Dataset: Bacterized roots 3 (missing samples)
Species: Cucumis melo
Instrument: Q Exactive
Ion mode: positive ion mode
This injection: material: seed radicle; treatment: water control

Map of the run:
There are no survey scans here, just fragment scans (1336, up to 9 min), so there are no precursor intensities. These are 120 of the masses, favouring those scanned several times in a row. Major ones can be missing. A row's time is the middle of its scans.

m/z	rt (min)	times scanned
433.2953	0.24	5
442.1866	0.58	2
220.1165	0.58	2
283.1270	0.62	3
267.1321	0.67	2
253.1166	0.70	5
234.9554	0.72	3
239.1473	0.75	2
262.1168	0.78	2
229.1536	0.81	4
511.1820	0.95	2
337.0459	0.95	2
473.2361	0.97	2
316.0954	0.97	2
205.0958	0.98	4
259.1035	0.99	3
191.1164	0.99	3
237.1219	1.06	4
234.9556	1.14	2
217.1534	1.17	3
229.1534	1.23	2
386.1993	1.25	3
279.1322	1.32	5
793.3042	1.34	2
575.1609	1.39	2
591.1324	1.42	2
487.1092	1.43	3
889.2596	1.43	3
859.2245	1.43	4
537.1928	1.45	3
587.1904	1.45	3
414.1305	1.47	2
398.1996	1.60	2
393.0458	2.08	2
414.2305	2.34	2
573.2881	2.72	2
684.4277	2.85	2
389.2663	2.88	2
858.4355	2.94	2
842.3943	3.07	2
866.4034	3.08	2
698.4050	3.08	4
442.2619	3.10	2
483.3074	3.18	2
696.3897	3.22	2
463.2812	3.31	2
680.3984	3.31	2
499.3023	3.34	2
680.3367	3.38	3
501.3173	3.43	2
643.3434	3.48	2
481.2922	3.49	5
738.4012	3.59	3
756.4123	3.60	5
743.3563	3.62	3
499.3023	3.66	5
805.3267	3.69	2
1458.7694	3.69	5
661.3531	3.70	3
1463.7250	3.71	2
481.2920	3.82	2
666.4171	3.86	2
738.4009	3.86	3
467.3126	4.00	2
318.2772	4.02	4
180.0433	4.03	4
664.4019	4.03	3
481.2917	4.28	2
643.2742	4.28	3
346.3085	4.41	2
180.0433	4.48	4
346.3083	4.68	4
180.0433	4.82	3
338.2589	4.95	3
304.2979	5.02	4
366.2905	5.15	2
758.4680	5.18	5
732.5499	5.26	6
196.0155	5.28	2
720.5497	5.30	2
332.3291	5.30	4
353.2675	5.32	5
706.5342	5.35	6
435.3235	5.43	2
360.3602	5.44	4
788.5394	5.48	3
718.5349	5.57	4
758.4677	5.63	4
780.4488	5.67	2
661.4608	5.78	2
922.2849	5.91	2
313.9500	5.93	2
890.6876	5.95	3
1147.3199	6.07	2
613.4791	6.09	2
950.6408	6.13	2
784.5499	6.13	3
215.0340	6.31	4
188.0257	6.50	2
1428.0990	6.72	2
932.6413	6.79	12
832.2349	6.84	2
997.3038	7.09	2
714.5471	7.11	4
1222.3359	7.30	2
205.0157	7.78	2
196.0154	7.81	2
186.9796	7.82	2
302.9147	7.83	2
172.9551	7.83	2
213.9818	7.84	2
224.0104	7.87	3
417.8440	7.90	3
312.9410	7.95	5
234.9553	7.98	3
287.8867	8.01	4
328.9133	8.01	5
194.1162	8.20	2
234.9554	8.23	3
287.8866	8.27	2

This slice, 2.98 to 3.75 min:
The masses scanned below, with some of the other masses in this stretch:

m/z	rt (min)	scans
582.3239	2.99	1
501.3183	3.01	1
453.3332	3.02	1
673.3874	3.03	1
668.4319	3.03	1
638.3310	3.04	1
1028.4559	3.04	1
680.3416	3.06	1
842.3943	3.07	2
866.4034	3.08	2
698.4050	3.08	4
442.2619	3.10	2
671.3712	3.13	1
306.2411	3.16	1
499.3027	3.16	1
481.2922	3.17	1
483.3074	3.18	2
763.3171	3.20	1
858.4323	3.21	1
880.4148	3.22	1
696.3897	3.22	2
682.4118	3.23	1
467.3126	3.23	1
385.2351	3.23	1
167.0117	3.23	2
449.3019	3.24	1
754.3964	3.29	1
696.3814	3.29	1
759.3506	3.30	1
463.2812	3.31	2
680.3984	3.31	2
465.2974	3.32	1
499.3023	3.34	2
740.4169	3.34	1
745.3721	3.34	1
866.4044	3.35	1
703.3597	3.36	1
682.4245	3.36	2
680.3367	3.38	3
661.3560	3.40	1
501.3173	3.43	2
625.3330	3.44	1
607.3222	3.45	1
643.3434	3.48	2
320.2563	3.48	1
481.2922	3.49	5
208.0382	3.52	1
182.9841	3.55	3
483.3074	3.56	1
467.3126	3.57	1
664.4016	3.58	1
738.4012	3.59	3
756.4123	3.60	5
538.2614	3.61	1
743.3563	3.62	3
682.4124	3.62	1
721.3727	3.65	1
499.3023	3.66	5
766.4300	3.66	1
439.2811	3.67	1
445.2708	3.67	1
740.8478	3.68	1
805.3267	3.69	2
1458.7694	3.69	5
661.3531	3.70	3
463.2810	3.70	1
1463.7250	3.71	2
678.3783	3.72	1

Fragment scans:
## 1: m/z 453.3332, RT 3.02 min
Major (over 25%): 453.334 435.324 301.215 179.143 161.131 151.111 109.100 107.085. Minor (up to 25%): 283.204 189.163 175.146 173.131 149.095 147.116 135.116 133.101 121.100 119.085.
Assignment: Ion formula C30H45O3+; adduct and structure open. (p = 1.00).
Annotated peaks:
  m/z 107.085 C8H11+
  m/z 109.100 C8H13+
  m/z 119.085 C9H11+
  m/z 121.100 C9H13+
  m/z 133.101 C10H13+
  m/z 135.116 C10H15+
  m/z 147.116 C11H15+
  m/z 149.095 C10H13O+
  m/z 151.111 C10H15O+
  m/z 161.131 C12H17+
  m/z 173.131 C13H17+
  m/z 175.146 C13H19+
  m/z 179.143 C12H19O+
  m/z 189.163 C14H21+
  m/z 283.204 C20H27O+ (loss of C10H18O2)
  m/z 301.215 C20H29O2+ (loss of C10H16O)
  m/z 435.324 C30H43O2+ (loss of H2O)
  m/z 453.334 precursor

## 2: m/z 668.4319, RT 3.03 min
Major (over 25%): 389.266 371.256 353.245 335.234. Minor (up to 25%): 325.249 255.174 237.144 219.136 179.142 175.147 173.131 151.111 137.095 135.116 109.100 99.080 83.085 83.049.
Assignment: C36H62NO10+; most likely C36H58O10 as [M+NH4]+. No structure assigned. (p = 0.90). Class: Steroids and steroid derivatives.
Annotated peaks:
  m/z 83.049 C5H7O+
  m/z 83.085 C6H11+
  m/z 99.080 C6H11O+
  m/z 109.100 C8H13+
  m/z 135.116 C10H15+
  m/z 137.095 C9H13O+
  m/z 151.111 C10H15O+
  m/z 173.131 C13H17+
  m/z 175.147 C13H19+
  m/z 179.142 C12H19O+
  m/z 219.136 C14H19O2+
  m/z 335.234 C24H31O+
  m/z 353.245 C24H33O2+
  m/z 371.256 C24H35O3+
  m/z 389.266 C24H37O4+

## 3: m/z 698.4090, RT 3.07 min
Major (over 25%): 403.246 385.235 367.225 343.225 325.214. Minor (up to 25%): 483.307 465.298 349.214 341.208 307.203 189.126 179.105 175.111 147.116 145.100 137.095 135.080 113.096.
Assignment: C36H60NO12+; most likely C36H56O12 as [M+NH4]+. No structure assigned. (p = 1.00). Class: Steroids and steroid derivatives.
Possible structures for C36H56O12 [M+NH4]+ (probability):
  CC(C)(O)C=CC(O)C(C)(O)C1C(O)CC2(C)C3CC=C4C(CC(OC5OC(CO)C(O)C(O)C5O)C(=O)C4(C)C)C3(C)C(=O)CC12C (in silico) 11%
  CC1(C)C(=O)C(OC2OC(CO)C(O)C(O)C2O)CC2C1=CCC1C2(C)C(=O)CC2(C)C(C3(C)OC(C(C)(C)O)CC3O)C(O)CC12C 6%
  CC(=CC1CC(C)(O)C2C(CC3(C)C4C(O)C=C5C(CC(OC6OC(CO)C(O)C(O)C6O)C(O)C5(C)C)C4(C)C(=O)CC23C)O1)CO 4%
  other 79%
Annotated peaks:
  m/z 113.096 C7H13O+
  m/z 135.080 C9H11O+
  m/z 137.095 C9H13O+
  m/z 145.100 C11H13+
  m/z 147.116 C11H15+
  m/z 175.111 C12H15O+
  m/z 179.105 C11H15O2+
  m/z 189.126 C13H17O+
  m/z 307.203 C22H27O+
  m/z 325.214 C22H29O2+
  m/z 341.208 C22H29O3+
  m/z 343.225 C22H31O3+
  m/z 349.214 C24H29O2+
  m/z 367.225 C24H31O3+
  m/z 385.235 C24H33O4+
  m/z 403.246 C24H35O5+

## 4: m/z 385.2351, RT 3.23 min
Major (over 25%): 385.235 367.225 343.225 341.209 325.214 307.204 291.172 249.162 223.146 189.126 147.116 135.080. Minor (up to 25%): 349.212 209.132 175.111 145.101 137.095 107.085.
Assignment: Ion formula C24H33O4+; adduct and structure open. (p = 1.00). Class: Steroids and steroid derivatives. May be an in-source fragment.
Annotated peaks:
  m/z 107.085 C8H11+
  m/z 135.080 C9H11O+
  m/z 137.095 C9H13O+
  m/z 145.101 C11H13+
  m/z 147.116 C11H15+
  m/z 175.111 C12H15O+
  m/z 189.126 C13H17O+ (loss of C11H16O3)
  m/z 209.132 C16H17+ (loss of C8H16O4)
  m/z 223.146 C17H19+ (loss of C7H14O4)
  m/z 249.162 C19H21+ (loss of C5H12O4)
  m/z 291.172 C21H23O+
  m/z 307.204 C22H27O+ (loss of C2H6O3)
  m/z 325.214 C22H29O2+ (loss of C2H4O2)
  m/z 341.209 C22H29O3+ (loss of C2H4O)
  m/z 343.225 C22H31O3+ (loss of C2H2O)
  m/z 367.225 C24H31O3+ (loss of H2O)
  m/z 385.235 precursor

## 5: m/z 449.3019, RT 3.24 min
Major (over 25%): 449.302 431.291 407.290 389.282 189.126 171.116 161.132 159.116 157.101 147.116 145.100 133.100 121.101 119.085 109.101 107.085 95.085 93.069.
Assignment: Ion formula C30H41O3+; adduct and structure open. (p = 0.99).
Annotated peaks:
  m/z 93.069 C7H9+
  m/z 95.085 C7H11+
  m/z 107.085 C8H11+
  m/z 109.101 C8H13+
  m/z 119.085 C9H11+
  m/z 121.101 C9H13+
  m/z 133.100 C10H13+
  m/z 145.100 C11H13+
  m/z 147.116 C11H15+
  m/z 157.101 C12H13+
  m/z 159.116 C12H15+
  m/z 161.132 C12H17+
  m/z 171.116 C13H15+
  m/z 189.126 C13H17O+
  m/z 389.282 C28H37O+ (loss of C2H4O2)
  m/z 407.290 C28H39O2+ (loss of C2H2O)
  m/z 431.291 C30H39O2+ (loss of H2O)
  m/z 449.302 precursor

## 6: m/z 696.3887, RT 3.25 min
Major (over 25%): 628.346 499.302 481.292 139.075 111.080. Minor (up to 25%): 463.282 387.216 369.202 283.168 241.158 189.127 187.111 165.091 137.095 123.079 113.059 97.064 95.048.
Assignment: Ion formula C36H58NO12+; adduct and structure open. (p = 1.00). Class: Steroids and steroid derivatives.
Annotated peaks:
  m/z 95.048 C6H7O+
  m/z 97.064 C6H9O+
  m/z 111.080 C7H11O+
  m/z 113.059 C6H9O2+
  m/z 123.079 C8H11O+
  m/z 137.095 C9H13O+
  m/z 139.075 C8H11O2+
  m/z 165.091 C10H13O2+
  m/z 187.111 C13H15O+
  m/z 189.127 C13H17O+
  m/z 241.158 C17H21O+
  m/z 283.168 C19H23O2+
  m/z 369.202 C23H29O4+
  m/z 387.216 C23H31O5+
  m/z 499.302 C30H43O6+ (loss of C6H15NO6)
  m/z 628.346 C35H50NO9+

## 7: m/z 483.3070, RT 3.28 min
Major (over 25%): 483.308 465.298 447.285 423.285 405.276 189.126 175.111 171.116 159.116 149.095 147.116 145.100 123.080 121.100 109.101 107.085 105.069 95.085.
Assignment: Ion formula C30H43O5+; adduct and structure open. May be an in-source fragment. (p = 1.00).
Annotated peaks:
  m/z 95.085 C7H11+
  m/z 105.069 C8H9+
  m/z 107.085 C8H11+
  m/z 109.101 C8H13+
  m/z 121.100 C9H13+
  m/z 123.080 C8H11O+
  m/z 145.100 C11H13+
  m/z 147.116 C11H15+
  m/z 149.095 C10H13O+
  m/z 159.116 C12H15+
  m/z 171.116 C13H15+
  m/z 175.111 C12H15O+
  m/z 189.126 C13H17O+
  m/z 405.276 C28H37O2+ (loss of C2H6O3)
  m/z 423.285 C28H39O3+ (loss of C2H4O2)
  m/z 447.285 C30H39O3+ (loss of 2 H2O)
  m/z 465.298 C30H41O4+ (loss of H2O)
  m/z 483.308 precursor

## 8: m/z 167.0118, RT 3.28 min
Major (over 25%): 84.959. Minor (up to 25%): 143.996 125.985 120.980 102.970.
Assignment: Reads as inorganic or metal-containing ion. (p = 0.80)

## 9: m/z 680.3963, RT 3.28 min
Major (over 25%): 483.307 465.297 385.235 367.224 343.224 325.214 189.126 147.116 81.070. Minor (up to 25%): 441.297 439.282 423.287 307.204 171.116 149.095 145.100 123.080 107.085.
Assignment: C36H58NO11+; most likely C36H54O11 as [M+NH4]+. No structure assigned. (p = 0.94). Class: Steroids and steroid derivatives.
Annotated peaks:
  m/z 81.070 C6H9+
  m/z 107.085 C8H11+
  m/z 123.080 C8H11O+
  m/z 145.100 C11H13+
  m/z 147.116 C11H15+
  m/z 149.095 C10H13O+
  m/z 171.116 C13H15+
  m/z 189.126 C13H17O+
  m/z 307.204 C22H27O+
  m/z 325.214 C22H29O2+
  m/z 343.224 C22H31O3+
  m/z 367.224 C24H31O3+
  m/z 385.235 C24H33O4+
  m/z 423.287 C28H39O3+
  m/z 439.282 C28H39O4+
  m/z 441.297 C28H41O4+
  m/z 483.307 C30H43O5+ (loss of C6H15NO6)

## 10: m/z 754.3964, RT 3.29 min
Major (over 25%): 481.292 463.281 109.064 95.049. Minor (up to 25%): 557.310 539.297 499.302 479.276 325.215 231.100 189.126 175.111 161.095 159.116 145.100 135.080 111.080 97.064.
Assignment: C38H60NO14+; most likely C38H56O14 as [M+NH4]+. No structure assigned. (p = 0.86). Class: Steroids and steroid derivatives.
Annotated peaks:
  m/z 95.049 C6H7O+
  m/z 97.064 C6H9O+
  m/z 109.064 C7H9O+
  m/z 111.080 C7H11O+
  m/z 135.080 C9H11O+
  m/z 145.100 C11H13+
  m/z 159.116 C12H15+
  m/z 161.095 C11H13O+
  m/z 175.111 C12H15O+
  m/z 189.126 C13H17O+
  m/z 231.100 C14H15O3+
  m/z 325.215 C22H29O2+
  m/z 481.292 C30H41O5+
  m/z 499.302 C30H43O6+
  m/z 557.310 C35H43NO5+•

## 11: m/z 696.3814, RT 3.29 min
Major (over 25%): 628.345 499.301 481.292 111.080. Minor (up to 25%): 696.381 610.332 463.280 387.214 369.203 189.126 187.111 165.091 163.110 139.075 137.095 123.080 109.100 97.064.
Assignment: By mass alone: 165.091 C10H13O2+, 163.110 C11H15O+, 137.095 C9H13O+, 123.080 C8H11O+, 111.080 C7H11O+, 109.100 C8H13+, 97.064 C6H9O+. Ranked ion formulas (unconfirmed): C36H59NO10P+, score 0.20.

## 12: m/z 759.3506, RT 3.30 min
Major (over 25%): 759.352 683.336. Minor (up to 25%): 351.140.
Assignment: Elutes with scan 10, and together they fit one molecule, C38H56O14, as [M+NH4]+ there and [M+Na]+ here. So this ion is probably C38H56NaO14+.
Possible structures for C38H56O14 [M+Na]+ (probability):
  CC(=O)OC(C)(C)C=CC(=O)C(C)(O)C1C(O)CC2(C)C3CC=C4C(CC(OC5OC(CO)C(O)C(O)C5O)C(=O)C4(C)C)C3(CO)C(=O)CC12C 6%
  CC(C)(C=CC(=O)C(C)(O)C1C(O)CC2(C)C3CC=C4C(CC(OC5OC(CO)C(O)C(O)C5O)C(=O)C4(C)C)C3(C)C(=O)CC12C)OC(=O)CO (in silico) 4%
  other 90%
Annotated peaks:
  m/z 351.140 C16H24NaO7+
  m/z 759.352 precursor

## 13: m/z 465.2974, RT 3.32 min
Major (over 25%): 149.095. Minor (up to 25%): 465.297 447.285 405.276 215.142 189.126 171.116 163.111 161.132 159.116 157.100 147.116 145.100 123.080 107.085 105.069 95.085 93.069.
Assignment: Ion formula C30H41O4+; adduct and structure open. May be an in-source fragment. (p = 1.00).
Annotated peaks:
  m/z 93.069 C7H9+
  m/z 95.085 C7H11+
  m/z 105.069 C8H9+
  m/z 107.085 C8H11+
  m/z 145.100 C11H13+
  m/z 147.116 C11H15+
  m/z 149.095 C10H13O+
  m/z 157.100 C12H13+
  m/z 159.116 C12H15+
  m/z 161.132 C12H17+
  m/z 163.111 C11H15O+
  m/z 171.116 C13H15+
  m/z 189.126 C13H17O+
  m/z 405.276 C28H37O2+ (loss of C2H4O2)
  m/z 447.285 C30H39O3+ (loss of H2O)
  m/z 465.297 precursor

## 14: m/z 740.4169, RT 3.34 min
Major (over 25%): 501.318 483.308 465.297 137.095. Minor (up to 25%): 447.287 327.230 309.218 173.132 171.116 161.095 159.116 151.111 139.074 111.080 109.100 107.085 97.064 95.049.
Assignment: C38H62NO13+; most likely C38H58O13 as [M+NH4]+. No structure assigned. (p = 0.99). Class: Steroids and steroid derivatives.
Possible structures for C38H58O13 [M+NH4]+ (probability):
  CC(=O)OC(C)(C)C=CC(=O)C(C)(O)C1C(O)CC2(C)C3CC=C4C(CC(OC5OC(CO)C(O)C(O)C5O)C(O)C4(C)C)C3(C)C(=O)CC12C 20%
  other 80%
Annotated peaks:
  m/z 95.049 C6H7O+
  m/z 97.064 C6H9O+
  m/z 107.085 C8H11+
  m/z 109.100 C8H13+
  m/z 111.080 C7H11O+
  m/z 137.095 C9H13O+
  m/z 139.074 C8H11O2+
  m/z 151.111 C10H15O+
  m/z 159.116 C12H15+
  m/z 161.095 C11H13O+
  m/z 171.116 C13H15+
  m/z 173.132 C13H17+
  m/z 327.230 C22H31O2+
  m/z 483.308 C30H43O5+
  m/z 501.318 C30H45O6+

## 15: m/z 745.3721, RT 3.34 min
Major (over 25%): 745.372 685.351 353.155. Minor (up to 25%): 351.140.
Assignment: Appears at about the same time as scan 14, and together they fit one molecule, C38H58O13, as [M+NH4]+ there and [M+Na]+ here. [M+Na]+ of C38H58O13; a weak lead is CC(=O)OC(C)(C)C=CC(=O)C(C)(O)C1C(O)CC2(C)C3CC=C4C(CC(OC5OC(CO)C(O)C(O)C5O)C(O)C4(C)C)C3(C)C(=O)CC12C or something close to it. (p = 0.51). Class: Steroids and steroid derivatives.
Possible structures for C38H58O13 [M+Na]+ (probability):
  CC(=O)OC(C)(C)C=CC(=O)C(C)(O)C1C(O)CC2(C)C3CC=C4C(CC(OC5OC(CO)C(O)C(O)C5O)C(O)C4(C)C)C3(C)C(=O)CC12C 37%
  CC(=O)OC(C)(C)C=CC(=O)C(C)(O)C1C(O)CC2(C)C3CC=C4C(CC(O)C(OC5OC(CO)C(O)C(O)C5O)C4(C)C)C3(C)C(=O)CC12C (in silico) 4%
  other 59%
Annotated peaks:
  m/z 353.155 C16H26NaO7+
  m/z 685.351 C36H54NaO11+ (loss of C2H4O2)
  m/z 745.372 precursor

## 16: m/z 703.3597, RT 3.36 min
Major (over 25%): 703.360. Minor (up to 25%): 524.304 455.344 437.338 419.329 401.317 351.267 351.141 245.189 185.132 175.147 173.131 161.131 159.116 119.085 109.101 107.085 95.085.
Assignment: C36H56NaO12+; most likely C36H56O12 as [M+Na]+. No structure assigned. This ion alone may not settle the call. (p = 0.86).
Annotated peaks:
  m/z 95.085 C7H11+
  m/z 107.085 C8H11+
  m/z 109.101 C8H13+
  m/z 119.085 C9H11+
  m/z 159.116 C12H15+
  m/z 161.131 C12H17+
  m/z 173.131 C13H17+
  m/z 175.147 C13H19+
  m/z 185.132 C14H17+
  m/z 245.189 C17H25O+
  m/z 351.141 C18H23O7+
  m/z 351.267 C25H35O+
  m/z 401.317 C30H41+
  m/z 419.329 C30H43O+
  m/z 703.360 precursor

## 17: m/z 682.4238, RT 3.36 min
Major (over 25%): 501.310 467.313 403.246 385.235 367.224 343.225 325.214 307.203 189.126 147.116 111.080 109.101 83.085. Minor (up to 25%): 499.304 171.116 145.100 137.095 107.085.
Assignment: By mass alone: 171.116 C13H15+, 147.116 C11H15+, 145.100 C11H13+, 137.095 C9H13O+, 111.080 C7H11O+, 109.101 C8H13+, 107.085 C8H11+, 83.085 C6H11+.

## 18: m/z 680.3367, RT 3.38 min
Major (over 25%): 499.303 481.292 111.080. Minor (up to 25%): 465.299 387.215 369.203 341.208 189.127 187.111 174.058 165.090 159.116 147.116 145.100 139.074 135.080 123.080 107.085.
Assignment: By mass alone: 159.116 C12H15+, 147.116 C11H15+, 145.100 C11H13+, 135.080 C9H11O+, 123.080 C8H11O+, 111.080 C7H11O+, 107.085 C8H11+.

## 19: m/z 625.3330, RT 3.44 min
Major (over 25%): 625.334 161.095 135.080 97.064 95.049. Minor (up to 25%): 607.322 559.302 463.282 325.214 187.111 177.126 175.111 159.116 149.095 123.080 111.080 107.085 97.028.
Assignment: Ion formula C36H49O9+; adduct and structure open. (p = 0.91).
Annotated peaks:
  m/z 95.049 C6H7O+
  m/z 97.028 C5H5O2+
  m/z 97.064 C6H9O+
  m/z 107.085 C8H11+
  m/z 111.080 C7H11O+
  m/z 123.080 C8H11O+
  m/z 135.080 C9H11O+
  m/z 149.095 C10H13O+
  m/z 159.116 C12H15+
  m/z 161.095 C11H13O+
  m/z 175.111 C12H15O+
  m/z 177.126 C12H17O+
  m/z 187.111 C13H15O+
  m/z 325.214 C22H29O2+
  m/z 463.282 C30H39O4+ (loss of C6H10O5)
  m/z 559.302 C35H43O6+
  m/z 607.322 C36H47O8+ (loss of H2O)
  m/z 625.334 precursor

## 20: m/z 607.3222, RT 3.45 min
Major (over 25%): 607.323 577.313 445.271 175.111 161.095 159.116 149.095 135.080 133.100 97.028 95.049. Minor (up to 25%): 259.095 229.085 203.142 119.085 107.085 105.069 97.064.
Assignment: Best ion formula, uncertain: C36H47O8+. This ion alone may not settle the call. (p = 0.89).
Annotated peaks:
  m/z 95.049 C6H7O+
  m/z 97.028 C5H5O2+
  m/z 97.064 C6H9O+
  m/z 105.069 C8H9+
  m/z 107.085 C8H11+
  m/z 119.085 C9H11+
  m/z 133.100 C10H13+
  m/z 135.080 C9H11O+
  m/z 149.095 C10H13O+
  m/z 159.116 C12H15+
  m/z 161.095 C11H13O+
  m/z 175.111 C12H15O+
  m/z 203.142 C14H19O+
  m/z 229.085 C14H13O3+
  m/z 259.095 C15H15O4+
  m/z 445.271 C30H37O3+ (loss of C6H10O5)
  m/z 577.313 C35H45O7+ (loss of CH2O)
  m/z 607.323 precursor

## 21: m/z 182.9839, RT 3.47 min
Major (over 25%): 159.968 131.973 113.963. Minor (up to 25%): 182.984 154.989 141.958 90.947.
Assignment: Reads as inorganic or metal-containing ion. (p = 0.80)

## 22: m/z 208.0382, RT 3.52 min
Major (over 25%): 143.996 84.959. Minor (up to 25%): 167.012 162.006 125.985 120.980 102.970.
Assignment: Probably not a sample metabolite as such: calcium adduct ion, CaC7H10N3O2+. (p = 0.80)

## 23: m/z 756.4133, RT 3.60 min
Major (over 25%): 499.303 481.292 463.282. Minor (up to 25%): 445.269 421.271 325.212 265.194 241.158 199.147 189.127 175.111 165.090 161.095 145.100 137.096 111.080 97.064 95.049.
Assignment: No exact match. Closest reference: Cucurbitacin B 2-O-beta-D-glucoside, CC(=O)OC(C)(C)C=CC(=O)C(C)(O)C1C(O)CC2(C)C3CC=C4C(CC(OC5OC(CO)C(O)C(O)C5O)C(=O)C4(C)C)C3(C)C(=O)CC12C ([M+NH4]+ 738.4059), shifted by +18.0106 (+H2O). That gives C38H62NO14+. The link is tentative.
Annotated peaks:
  m/z 95.049 C6H7O+
  m/z 97.064 C6H9O+
  m/z 111.080 C7H11O+
  m/z 137.096 C9H13O+
  m/z 145.100 C11H13+
  m/z 161.095 C11H13O+
  m/z 175.111 C12H15O+
  m/z 189.127 C13H17O+
  m/z 199.147 C15H19+
  m/z 241.158 C17H21O+
  m/z 499.303 C30H43O6+

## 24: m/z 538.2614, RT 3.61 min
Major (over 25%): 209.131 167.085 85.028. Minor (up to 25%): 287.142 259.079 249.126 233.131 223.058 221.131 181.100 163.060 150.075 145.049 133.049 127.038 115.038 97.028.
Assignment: C27H40NO10+; most likely C27H36O10 as [M+NH4]+. No structure assigned. (p = 0.91).
Annotated peaks:
  m/z 85.028 C4H5O2+
  m/z 97.028 C5H5O2+
  m/z 115.038 C5H7O3+
  m/z 127.038 C6H7O3+
  m/z 133.049 C5H9O4+
  m/z 145.049 C6H9O4+
  m/z 167.085 C13H11+
  m/z 181.100 C14H13+
  m/z 209.131 C16H17+
  m/z 233.131 C18H17+
  m/z 249.126 C18H17O+
  m/z 259.079 C11H15O7+

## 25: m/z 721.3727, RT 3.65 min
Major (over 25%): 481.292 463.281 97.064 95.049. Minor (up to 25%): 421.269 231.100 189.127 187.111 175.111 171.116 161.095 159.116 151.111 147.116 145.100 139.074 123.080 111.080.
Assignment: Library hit: Cucurbitacin B 2-O-beta-D-glucoside; C38H56O13; [M+H]+; CC(=O)OC(C)(C)C=CC(=O)C(C)(O)C1C(O)CC2(C)C3CC=C4C(CC(OC5OC(CO)C(O)C(O)C5O)C(=O)C4(C)C)C3(C)C(=O)CC12C. Regioisomers cannot be ruled out by MS2. Compound class: Steroids and steroid derivatives.
Annotated peaks:
  m/z 95.049 C6H7O+
  m/z 97.064 C6H9O+
  m/z 111.080 C7H11O+
  m/z 123.080 C8H11O+
  m/z 139.074 C8H11O2+
  m/z 145.100 C11H13+
  m/z 147.116 C11H15+
  m/z 151.111 C10H15O+
  m/z 159.116 C12H15+
  m/z 161.095 C11H13O+
  m/z 171.116 C13H15+
  m/z 175.111 C12H15O+
  m/z 187.111 C13H15O+
  m/z 189.127 C13H17O+
  m/z 231.100 C14H15O3+
  m/z 421.269 C28H37O3+
  m/z 463.281 C30H39O4+
  m/z 481.292 C30H41O5+

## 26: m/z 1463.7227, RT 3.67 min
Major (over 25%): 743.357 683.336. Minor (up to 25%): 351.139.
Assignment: Elutes with scan 25, and the two masses fit one molecule, C38H56O13, as [M+H]+ there and [2M+Na]+ here. The ion is then C76H112NaO26+.

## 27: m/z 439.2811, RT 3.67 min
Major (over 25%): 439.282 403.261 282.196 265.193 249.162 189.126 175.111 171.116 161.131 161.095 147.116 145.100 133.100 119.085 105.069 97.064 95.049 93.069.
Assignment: Ion formula C28H39O4+; adduct and structure open. (p = 0.98). Class: Steroids and steroid derivatives.
Annotated peaks:
  m/z 93.069 C7H9+
  m/z 95.049 C6H7O+
  m/z 97.064 C6H9O+
  m/z 105.069 C8H9+
  m/z 119.085 C9H11+
  m/z 133.100 C10H13+
  m/z 145.100 C11H13+
  m/z 147.116 C11H15+
  m/z 161.095 C11H13O+
  m/z 161.131 C12H17+
  m/z 171.116 C13H15+
  m/z 175.111 C12H15O+
  m/z 189.126 C13H17O+
  m/z 249.162 C19H21+ (loss of C9H18O4)
  m/z 265.193 C20H25+ (loss of C8H14O4)
  m/z 282.196 C20H26O+•
  m/z 403.261 C28H35O2+ (loss of 2 H2O)
  m/z 439.282 precursor

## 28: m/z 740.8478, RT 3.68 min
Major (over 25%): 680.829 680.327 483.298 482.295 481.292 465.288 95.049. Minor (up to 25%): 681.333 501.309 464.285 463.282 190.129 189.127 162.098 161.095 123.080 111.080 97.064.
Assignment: Precursor loses C2H4O2 to 680.829. By mass alone: 123.080 C8H11O+, 111.080 C7H11O+, 97.064 C6H9O+, 95.049 C6H7O+.

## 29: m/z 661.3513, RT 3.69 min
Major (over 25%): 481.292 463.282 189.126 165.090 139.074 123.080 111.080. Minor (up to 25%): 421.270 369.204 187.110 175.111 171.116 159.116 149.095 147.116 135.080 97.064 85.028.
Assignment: Ion formula C36H53O11+; adduct and structure open. (p = 1.00). Class: Steroids and steroid derivatives.
Annotated peaks:
  m/z 85.028 C4H5O2+
  m/z 97.064 C6H9O+
  m/z 111.080 C7H11O+
  m/z 123.080 C8H11O+
  m/z 135.080 C9H11O+
  m/z 139.074 C8H11O2+
  m/z 147.116 C11H15+
  m/z 149.095 C10H13O+
  m/z 159.116 C12H15+
  m/z 165.090 C10H13O2+
  m/z 171.116 C13H15+
  m/z 175.111 C12H15O+
  m/z 187.110 C13H15O+
  m/z 189.126 C13H17O+
  m/z 369.204 C23H29O4+
  m/z 421.270 C28H37O3+
  m/z 463.282 C30H39O4+ (loss of C6H14O7)
  m/z 481.292 C30H41O5+ (loss of C6H12O6)

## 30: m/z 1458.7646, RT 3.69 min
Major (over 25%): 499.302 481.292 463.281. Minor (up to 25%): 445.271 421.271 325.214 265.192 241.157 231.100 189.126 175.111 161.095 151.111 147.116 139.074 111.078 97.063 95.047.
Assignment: Comes out with scan 25, and the two masses fit one molecule, C38H56O13, as [M+H]+ there and [2M+NH4]+ here. [2M+NH4]+ of C38H56O13; a weak lead is Cucurbitacin B 2-O-beta-D-glucoside, CC(=O)OC(C)(C)C=CC(=O)C(C)(O)C1C(O)CC2(C)C3CC=C4C(CC(OC5OC(CO)C(O)C(O)C5O)C(=O)C4(C)C)C3(C)C(=O)CC12C or something close to it. (p = 0.67). Class: Steroids and steroid derivatives. This ion alone may not settle the call.
Annotated peaks:
  m/z 139.074 C8H11O2+
  m/z 147.116 C11H15+
  m/z 151.111 C10H15O+
  m/z 161.095 C11H13O+
  m/z 175.111 C12H15O+
  m/z 189.126 C13H17O+
  m/z 231.100 C14H15O3+
  m/z 241.157 C17H21O+
  m/z 325.214 C22H29O2+
  m/z 421.271 C28H37O3+
  m/z 445.271 C30H37O3+
  m/z 463.281 C30H39O4+
  m/z 481.292 C30H41O5+
  m/z 499.302 C30H43O6+

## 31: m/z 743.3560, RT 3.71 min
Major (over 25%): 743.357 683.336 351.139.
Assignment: Comes out with scan 25, and the two masses fit one molecule, C38H56O13, as [M+H]+ there and [M+Na]+ here. [M+Na]+ of C38H56O13; probably Cucurbitacin B 2-O-beta-D-glucoside, CC(=O)OC(C)(C)C=CC(=O)C(C)(O)C1C(O)CC2(C)C3CC=C4C(CC(OC5OC(CO)C(O)C(O)C5O)C(=O)C4(C)C)C3(C)C(=O)CC12C or a near isomer. (p = 0.87). Class: Steroids and steroid derivatives.
Possible structures for C38H56O13 [M+Na]+ (probability):
  Cucurbitacin B 2-O-beta-D-glucoside, CC(=O)OC(C)(C)C=CC(=O)C(C)(O)C1C(O)CC2(C)C3CC=C4C(CC(OC5OC(CO)C(O)C(O)C5O)C(=O)C4(C)C)C3(C)C(=O)CC12C 49%
  CC(=O)OC(C)(C)C=CC(=O)C(C)(O)C1C(OC2OC(CO)C(O)C(O)C2O)CC2(C)C3CC=C4C(CC(O)C(=O)C4(C)C)C3(C)C(=O)CC12C 5%
  CC(=O)OC(C)(C)C=CC(=O)C(C)(O)C1C(O)CC2(C)C3CC=C4C(CC5OC6OC(CO)C(O)C(O)C6OC5(O)C4(C)C)C3(C)C(=O)CC12C 5%
  other 41%
Annotated peaks:
  m/z 351.139 C16H24NaO7+
  m/z 683.336 C36H52NaO11+ (loss of C2H4O2)
  m/z 743.357 precursor

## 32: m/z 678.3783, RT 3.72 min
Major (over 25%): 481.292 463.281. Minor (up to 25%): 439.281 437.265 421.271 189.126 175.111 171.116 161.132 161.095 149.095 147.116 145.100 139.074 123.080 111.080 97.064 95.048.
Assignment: Ion formula C36H56NO11+; adduct and structure open. (p = 0.99). Class: Steroids and steroid derivatives.
Annotated peaks:
  m/z 95.048 C6H7O+
  m/z 97.064 C6H9O+
  m/z 111.080 C7H11O+
  m/z 123.080 C8H11O+
  m/z 139.074 C8H11O2+
  m/z 145.100 C11H13+
  m/z 147.116 C11H15+
  m/z 149.095 C10H13O+
  m/z 161.095 C11H13O+
  m/z 161.132 C12H17+
  m/z 171.116 C13H15+
  m/z 175.111 C12H15O+
  m/z 189.126 C13H17O+
  m/z 421.271 C28H37O3+
  m/z 437.265 C28H37O4+
  m/z 439.281 C28H39O4+
  m/z 481.292 C30H41O5+ (loss of C6H15NO6)

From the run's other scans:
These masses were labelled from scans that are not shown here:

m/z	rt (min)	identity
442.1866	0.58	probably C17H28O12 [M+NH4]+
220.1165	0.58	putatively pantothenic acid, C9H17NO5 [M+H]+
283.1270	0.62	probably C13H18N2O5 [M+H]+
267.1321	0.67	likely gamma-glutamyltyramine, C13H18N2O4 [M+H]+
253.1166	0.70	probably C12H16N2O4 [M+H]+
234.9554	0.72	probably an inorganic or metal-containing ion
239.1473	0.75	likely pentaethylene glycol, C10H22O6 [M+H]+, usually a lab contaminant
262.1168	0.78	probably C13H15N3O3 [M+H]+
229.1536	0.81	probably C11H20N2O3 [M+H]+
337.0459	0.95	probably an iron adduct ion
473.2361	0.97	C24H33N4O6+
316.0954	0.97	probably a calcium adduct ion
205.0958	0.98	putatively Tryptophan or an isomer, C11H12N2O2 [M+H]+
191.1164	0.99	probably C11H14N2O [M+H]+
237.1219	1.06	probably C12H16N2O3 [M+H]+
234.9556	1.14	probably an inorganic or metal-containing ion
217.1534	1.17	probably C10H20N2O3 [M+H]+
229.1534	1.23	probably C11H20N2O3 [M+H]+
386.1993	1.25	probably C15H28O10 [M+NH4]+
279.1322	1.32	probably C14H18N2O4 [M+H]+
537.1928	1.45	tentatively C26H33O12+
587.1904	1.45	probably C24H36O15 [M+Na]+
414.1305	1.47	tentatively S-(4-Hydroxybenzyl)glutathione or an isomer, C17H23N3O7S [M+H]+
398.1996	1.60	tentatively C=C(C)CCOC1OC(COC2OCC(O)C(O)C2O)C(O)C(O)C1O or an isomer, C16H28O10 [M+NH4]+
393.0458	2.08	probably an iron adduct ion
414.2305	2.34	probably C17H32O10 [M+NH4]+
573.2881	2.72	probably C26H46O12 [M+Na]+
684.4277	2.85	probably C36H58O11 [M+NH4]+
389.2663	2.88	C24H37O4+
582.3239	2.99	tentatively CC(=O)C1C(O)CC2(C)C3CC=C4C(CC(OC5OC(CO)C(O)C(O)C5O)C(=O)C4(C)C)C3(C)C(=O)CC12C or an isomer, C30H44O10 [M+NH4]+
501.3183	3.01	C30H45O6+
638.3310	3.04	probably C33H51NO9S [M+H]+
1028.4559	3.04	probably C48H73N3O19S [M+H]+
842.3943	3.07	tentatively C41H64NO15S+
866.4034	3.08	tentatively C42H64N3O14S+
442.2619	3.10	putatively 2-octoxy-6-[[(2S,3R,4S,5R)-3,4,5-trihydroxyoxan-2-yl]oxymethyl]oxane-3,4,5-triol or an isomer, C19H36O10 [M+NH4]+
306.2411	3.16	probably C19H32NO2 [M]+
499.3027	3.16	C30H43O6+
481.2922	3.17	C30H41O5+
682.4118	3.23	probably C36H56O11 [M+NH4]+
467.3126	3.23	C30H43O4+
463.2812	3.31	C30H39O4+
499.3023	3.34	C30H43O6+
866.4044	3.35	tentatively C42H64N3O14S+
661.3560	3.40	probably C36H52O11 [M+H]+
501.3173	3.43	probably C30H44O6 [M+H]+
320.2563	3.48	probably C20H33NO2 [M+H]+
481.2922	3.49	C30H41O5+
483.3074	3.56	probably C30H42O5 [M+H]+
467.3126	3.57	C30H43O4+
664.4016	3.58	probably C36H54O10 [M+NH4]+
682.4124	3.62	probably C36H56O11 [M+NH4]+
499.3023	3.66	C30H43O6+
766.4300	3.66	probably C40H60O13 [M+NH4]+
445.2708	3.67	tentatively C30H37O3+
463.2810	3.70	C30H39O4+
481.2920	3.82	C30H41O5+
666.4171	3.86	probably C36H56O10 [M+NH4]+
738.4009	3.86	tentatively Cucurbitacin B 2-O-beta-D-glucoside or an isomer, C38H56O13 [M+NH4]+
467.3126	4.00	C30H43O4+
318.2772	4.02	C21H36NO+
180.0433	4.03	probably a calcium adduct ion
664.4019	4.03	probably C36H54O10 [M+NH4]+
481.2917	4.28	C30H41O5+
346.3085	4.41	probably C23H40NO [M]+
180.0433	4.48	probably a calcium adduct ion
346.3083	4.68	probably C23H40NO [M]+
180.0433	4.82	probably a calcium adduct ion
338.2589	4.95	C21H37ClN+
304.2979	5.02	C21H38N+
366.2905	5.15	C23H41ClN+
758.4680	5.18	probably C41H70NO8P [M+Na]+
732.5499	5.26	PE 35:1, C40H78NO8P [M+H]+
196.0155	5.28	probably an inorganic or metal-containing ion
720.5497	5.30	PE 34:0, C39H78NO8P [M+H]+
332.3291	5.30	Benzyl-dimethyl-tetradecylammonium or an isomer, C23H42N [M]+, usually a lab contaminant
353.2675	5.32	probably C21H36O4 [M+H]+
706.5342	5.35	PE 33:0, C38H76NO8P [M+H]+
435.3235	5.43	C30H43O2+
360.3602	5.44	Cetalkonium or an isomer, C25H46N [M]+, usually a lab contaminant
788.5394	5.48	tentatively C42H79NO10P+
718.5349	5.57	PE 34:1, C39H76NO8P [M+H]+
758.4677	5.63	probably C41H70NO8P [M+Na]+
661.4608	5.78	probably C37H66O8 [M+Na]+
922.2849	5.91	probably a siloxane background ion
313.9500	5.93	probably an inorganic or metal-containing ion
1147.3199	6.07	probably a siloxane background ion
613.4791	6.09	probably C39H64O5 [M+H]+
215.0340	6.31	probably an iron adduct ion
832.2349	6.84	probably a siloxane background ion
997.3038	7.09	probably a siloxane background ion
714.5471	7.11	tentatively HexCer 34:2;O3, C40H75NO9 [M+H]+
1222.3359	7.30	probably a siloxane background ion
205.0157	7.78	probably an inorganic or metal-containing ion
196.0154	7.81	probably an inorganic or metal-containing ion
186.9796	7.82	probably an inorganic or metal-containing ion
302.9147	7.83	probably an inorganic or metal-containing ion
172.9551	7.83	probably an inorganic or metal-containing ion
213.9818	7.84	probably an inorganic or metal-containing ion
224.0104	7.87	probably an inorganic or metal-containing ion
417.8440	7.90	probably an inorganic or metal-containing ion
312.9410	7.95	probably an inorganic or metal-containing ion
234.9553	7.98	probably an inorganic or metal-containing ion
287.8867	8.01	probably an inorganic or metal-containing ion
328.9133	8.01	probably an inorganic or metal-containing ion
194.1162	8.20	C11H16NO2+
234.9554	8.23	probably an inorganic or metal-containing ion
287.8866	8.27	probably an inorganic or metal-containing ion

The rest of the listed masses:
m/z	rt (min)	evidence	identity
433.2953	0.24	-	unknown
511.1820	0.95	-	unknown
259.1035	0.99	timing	probably [M+Na]+ of the molecule that gives 237.1219 (C12H16N2O3)
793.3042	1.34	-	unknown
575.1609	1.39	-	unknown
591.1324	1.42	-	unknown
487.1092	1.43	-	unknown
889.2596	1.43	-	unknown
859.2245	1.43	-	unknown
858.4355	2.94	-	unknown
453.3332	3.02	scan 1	C30H45O3+
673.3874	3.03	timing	probably [M+Na]+ of the molecule that gives 668.4319 (C36H58O10)
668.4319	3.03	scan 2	probably C36H58O10 [M+NH4]+
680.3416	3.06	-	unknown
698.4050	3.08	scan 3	probably C36H56O12 [M+NH4]+
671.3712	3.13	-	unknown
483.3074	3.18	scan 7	C30H43O5+
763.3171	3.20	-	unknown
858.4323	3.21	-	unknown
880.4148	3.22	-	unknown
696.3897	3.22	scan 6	C36H58NO12+
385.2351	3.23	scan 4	C24H33O4+
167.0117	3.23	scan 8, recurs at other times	probably an inorganic or metal-containing ion (perhaps background, or a peak's tail)
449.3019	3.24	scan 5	C30H41O3+
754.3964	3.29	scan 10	probably C38H56O14 [M+NH4]+
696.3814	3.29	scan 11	unknown
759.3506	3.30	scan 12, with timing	probably [M+Na]+ of the molecule that gives 754.3964 (C38H56O14)
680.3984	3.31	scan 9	probably C36H54O11 [M+NH4]+
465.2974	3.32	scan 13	C30H41O4+
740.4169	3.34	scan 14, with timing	probably [M+NH4]+ of the molecule that gives 745.3721 (C38H58O13)
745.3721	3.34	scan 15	tentatively CC(=O)OC(C)(C)C=CC(=O)C(C)(O)C1C(O)CC2(C)C3CC=C4C(CC(OC5OC(CO)C(O)C(O)C5O)C(O)C4(C)C)C3(C)C(=O)CC12C or an isomer, C38H58O13 [M+Na]+
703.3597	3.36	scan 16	probably C36H56O12 [M+Na]+
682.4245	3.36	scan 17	unknown
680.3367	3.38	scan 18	unknown
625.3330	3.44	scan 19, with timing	probably [M+H-2H2O]+ of the molecule that gives 661.3560 (C36H52O11)
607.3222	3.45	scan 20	tentatively C36H47O8+
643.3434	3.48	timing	probably [M+H-H2O]+ of the molecule that gives 661.3560 (C36H52O11)
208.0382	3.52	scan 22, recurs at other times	probably a calcium adduct ion (perhaps background, or a peak's tail)
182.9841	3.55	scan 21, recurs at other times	probably an inorganic or metal-containing ion (perhaps background, or a peak's tail)
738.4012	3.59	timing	probably [M+NH4]+ of the molecule that gives 721.3727 (putatively Cucurbitacin B 2-O-beta-D-glucoside or an isomer)
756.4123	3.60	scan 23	C38H62NO14+
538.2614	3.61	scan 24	probably C27H36O10 [M+NH4]+
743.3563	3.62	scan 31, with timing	probably [M+Na]+ of the molecule that gives 721.3727 (putatively Cucurbitacin B 2-O-beta-D-glucoside or an isomer)
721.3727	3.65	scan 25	putatively Cucurbitacin B 2-O-beta-D-glucoside or an isomer, C38H56O13 [M+H]+
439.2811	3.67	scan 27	C28H39O4+
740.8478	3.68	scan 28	unknown
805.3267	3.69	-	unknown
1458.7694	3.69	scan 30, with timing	probably [2M+NH4]+ of the molecule that gives 721.3727 (putatively Cucurbitacin B 2-O-beta-D-glucoside or an isomer)
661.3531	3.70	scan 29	C36H53O11+
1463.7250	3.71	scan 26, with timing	probably [2M+Na]+ of the molecule that gives 721.3727 (putatively Cucurbitacin B 2-O-beta-D-glucoside or an isomer)
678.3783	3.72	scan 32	C36H56NO11+
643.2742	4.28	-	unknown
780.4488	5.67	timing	probably [M+2Na-H]+ of the molecule that gives 758.4677 (C41H70NO8P)
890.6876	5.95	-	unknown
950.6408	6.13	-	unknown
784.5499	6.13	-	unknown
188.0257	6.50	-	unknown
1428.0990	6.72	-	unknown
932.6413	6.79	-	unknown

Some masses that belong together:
- At 1.06 min, 2 masses probably come from one molecule, C12H16N2O3: 237.1219 [M+H]+ and 259.1035 [M+Na]+.
- At 3.03 min, 2 masses probably come from one molecule, C36H58O10: 668.4319 [M+NH4]+ and 673.3874 [M+Na]+.
- At 3.29 min, 2 masses probably come from one molecule, C38H56O14: 754.3964 [M+NH4]+ and 759.3506 [M+Na]+.
- At 3.34 min, 2 masses probably come from one molecule, tentatively CC(=O)OC(C)(C)C=CC(=O)C(C)(O)C1C(O)CC2(C)C3CC=C4C(CC(OC5OC(CO)C(O)C(O)C5O)C(O)C4(C)C)C3(C)C(=O)CC12C or an isomer (C38H58O13): 745.3721 [M+Na]+ and 740.4169 [M+NH4]+.
- At 3.40 min, 3 masses probably come from one molecule, C36H52O11: 661.3560 [M+H]+, 643.3434 [M+H-H2O]+ and 625.3330 [M+H-2H2O]+.
- At 3.65 min, 5 masses probably come from one molecule, putatively Cucurbitacin B 2-O-beta-D-glucoside or an isomer (C38H56O13): 721.3727 [M+H]+, 743.3563 [M+Na]+, 738.4012 [M+NH4]+, 1463.7250 [2M+Na]+ and 1458.7694 [2M+NH4]+.
- At 5.63 min, 2 masses probably come from one molecule, C41H70NO8P: 758.4677 [M+Na]+ and 780.4488 [M+2Na-H]+.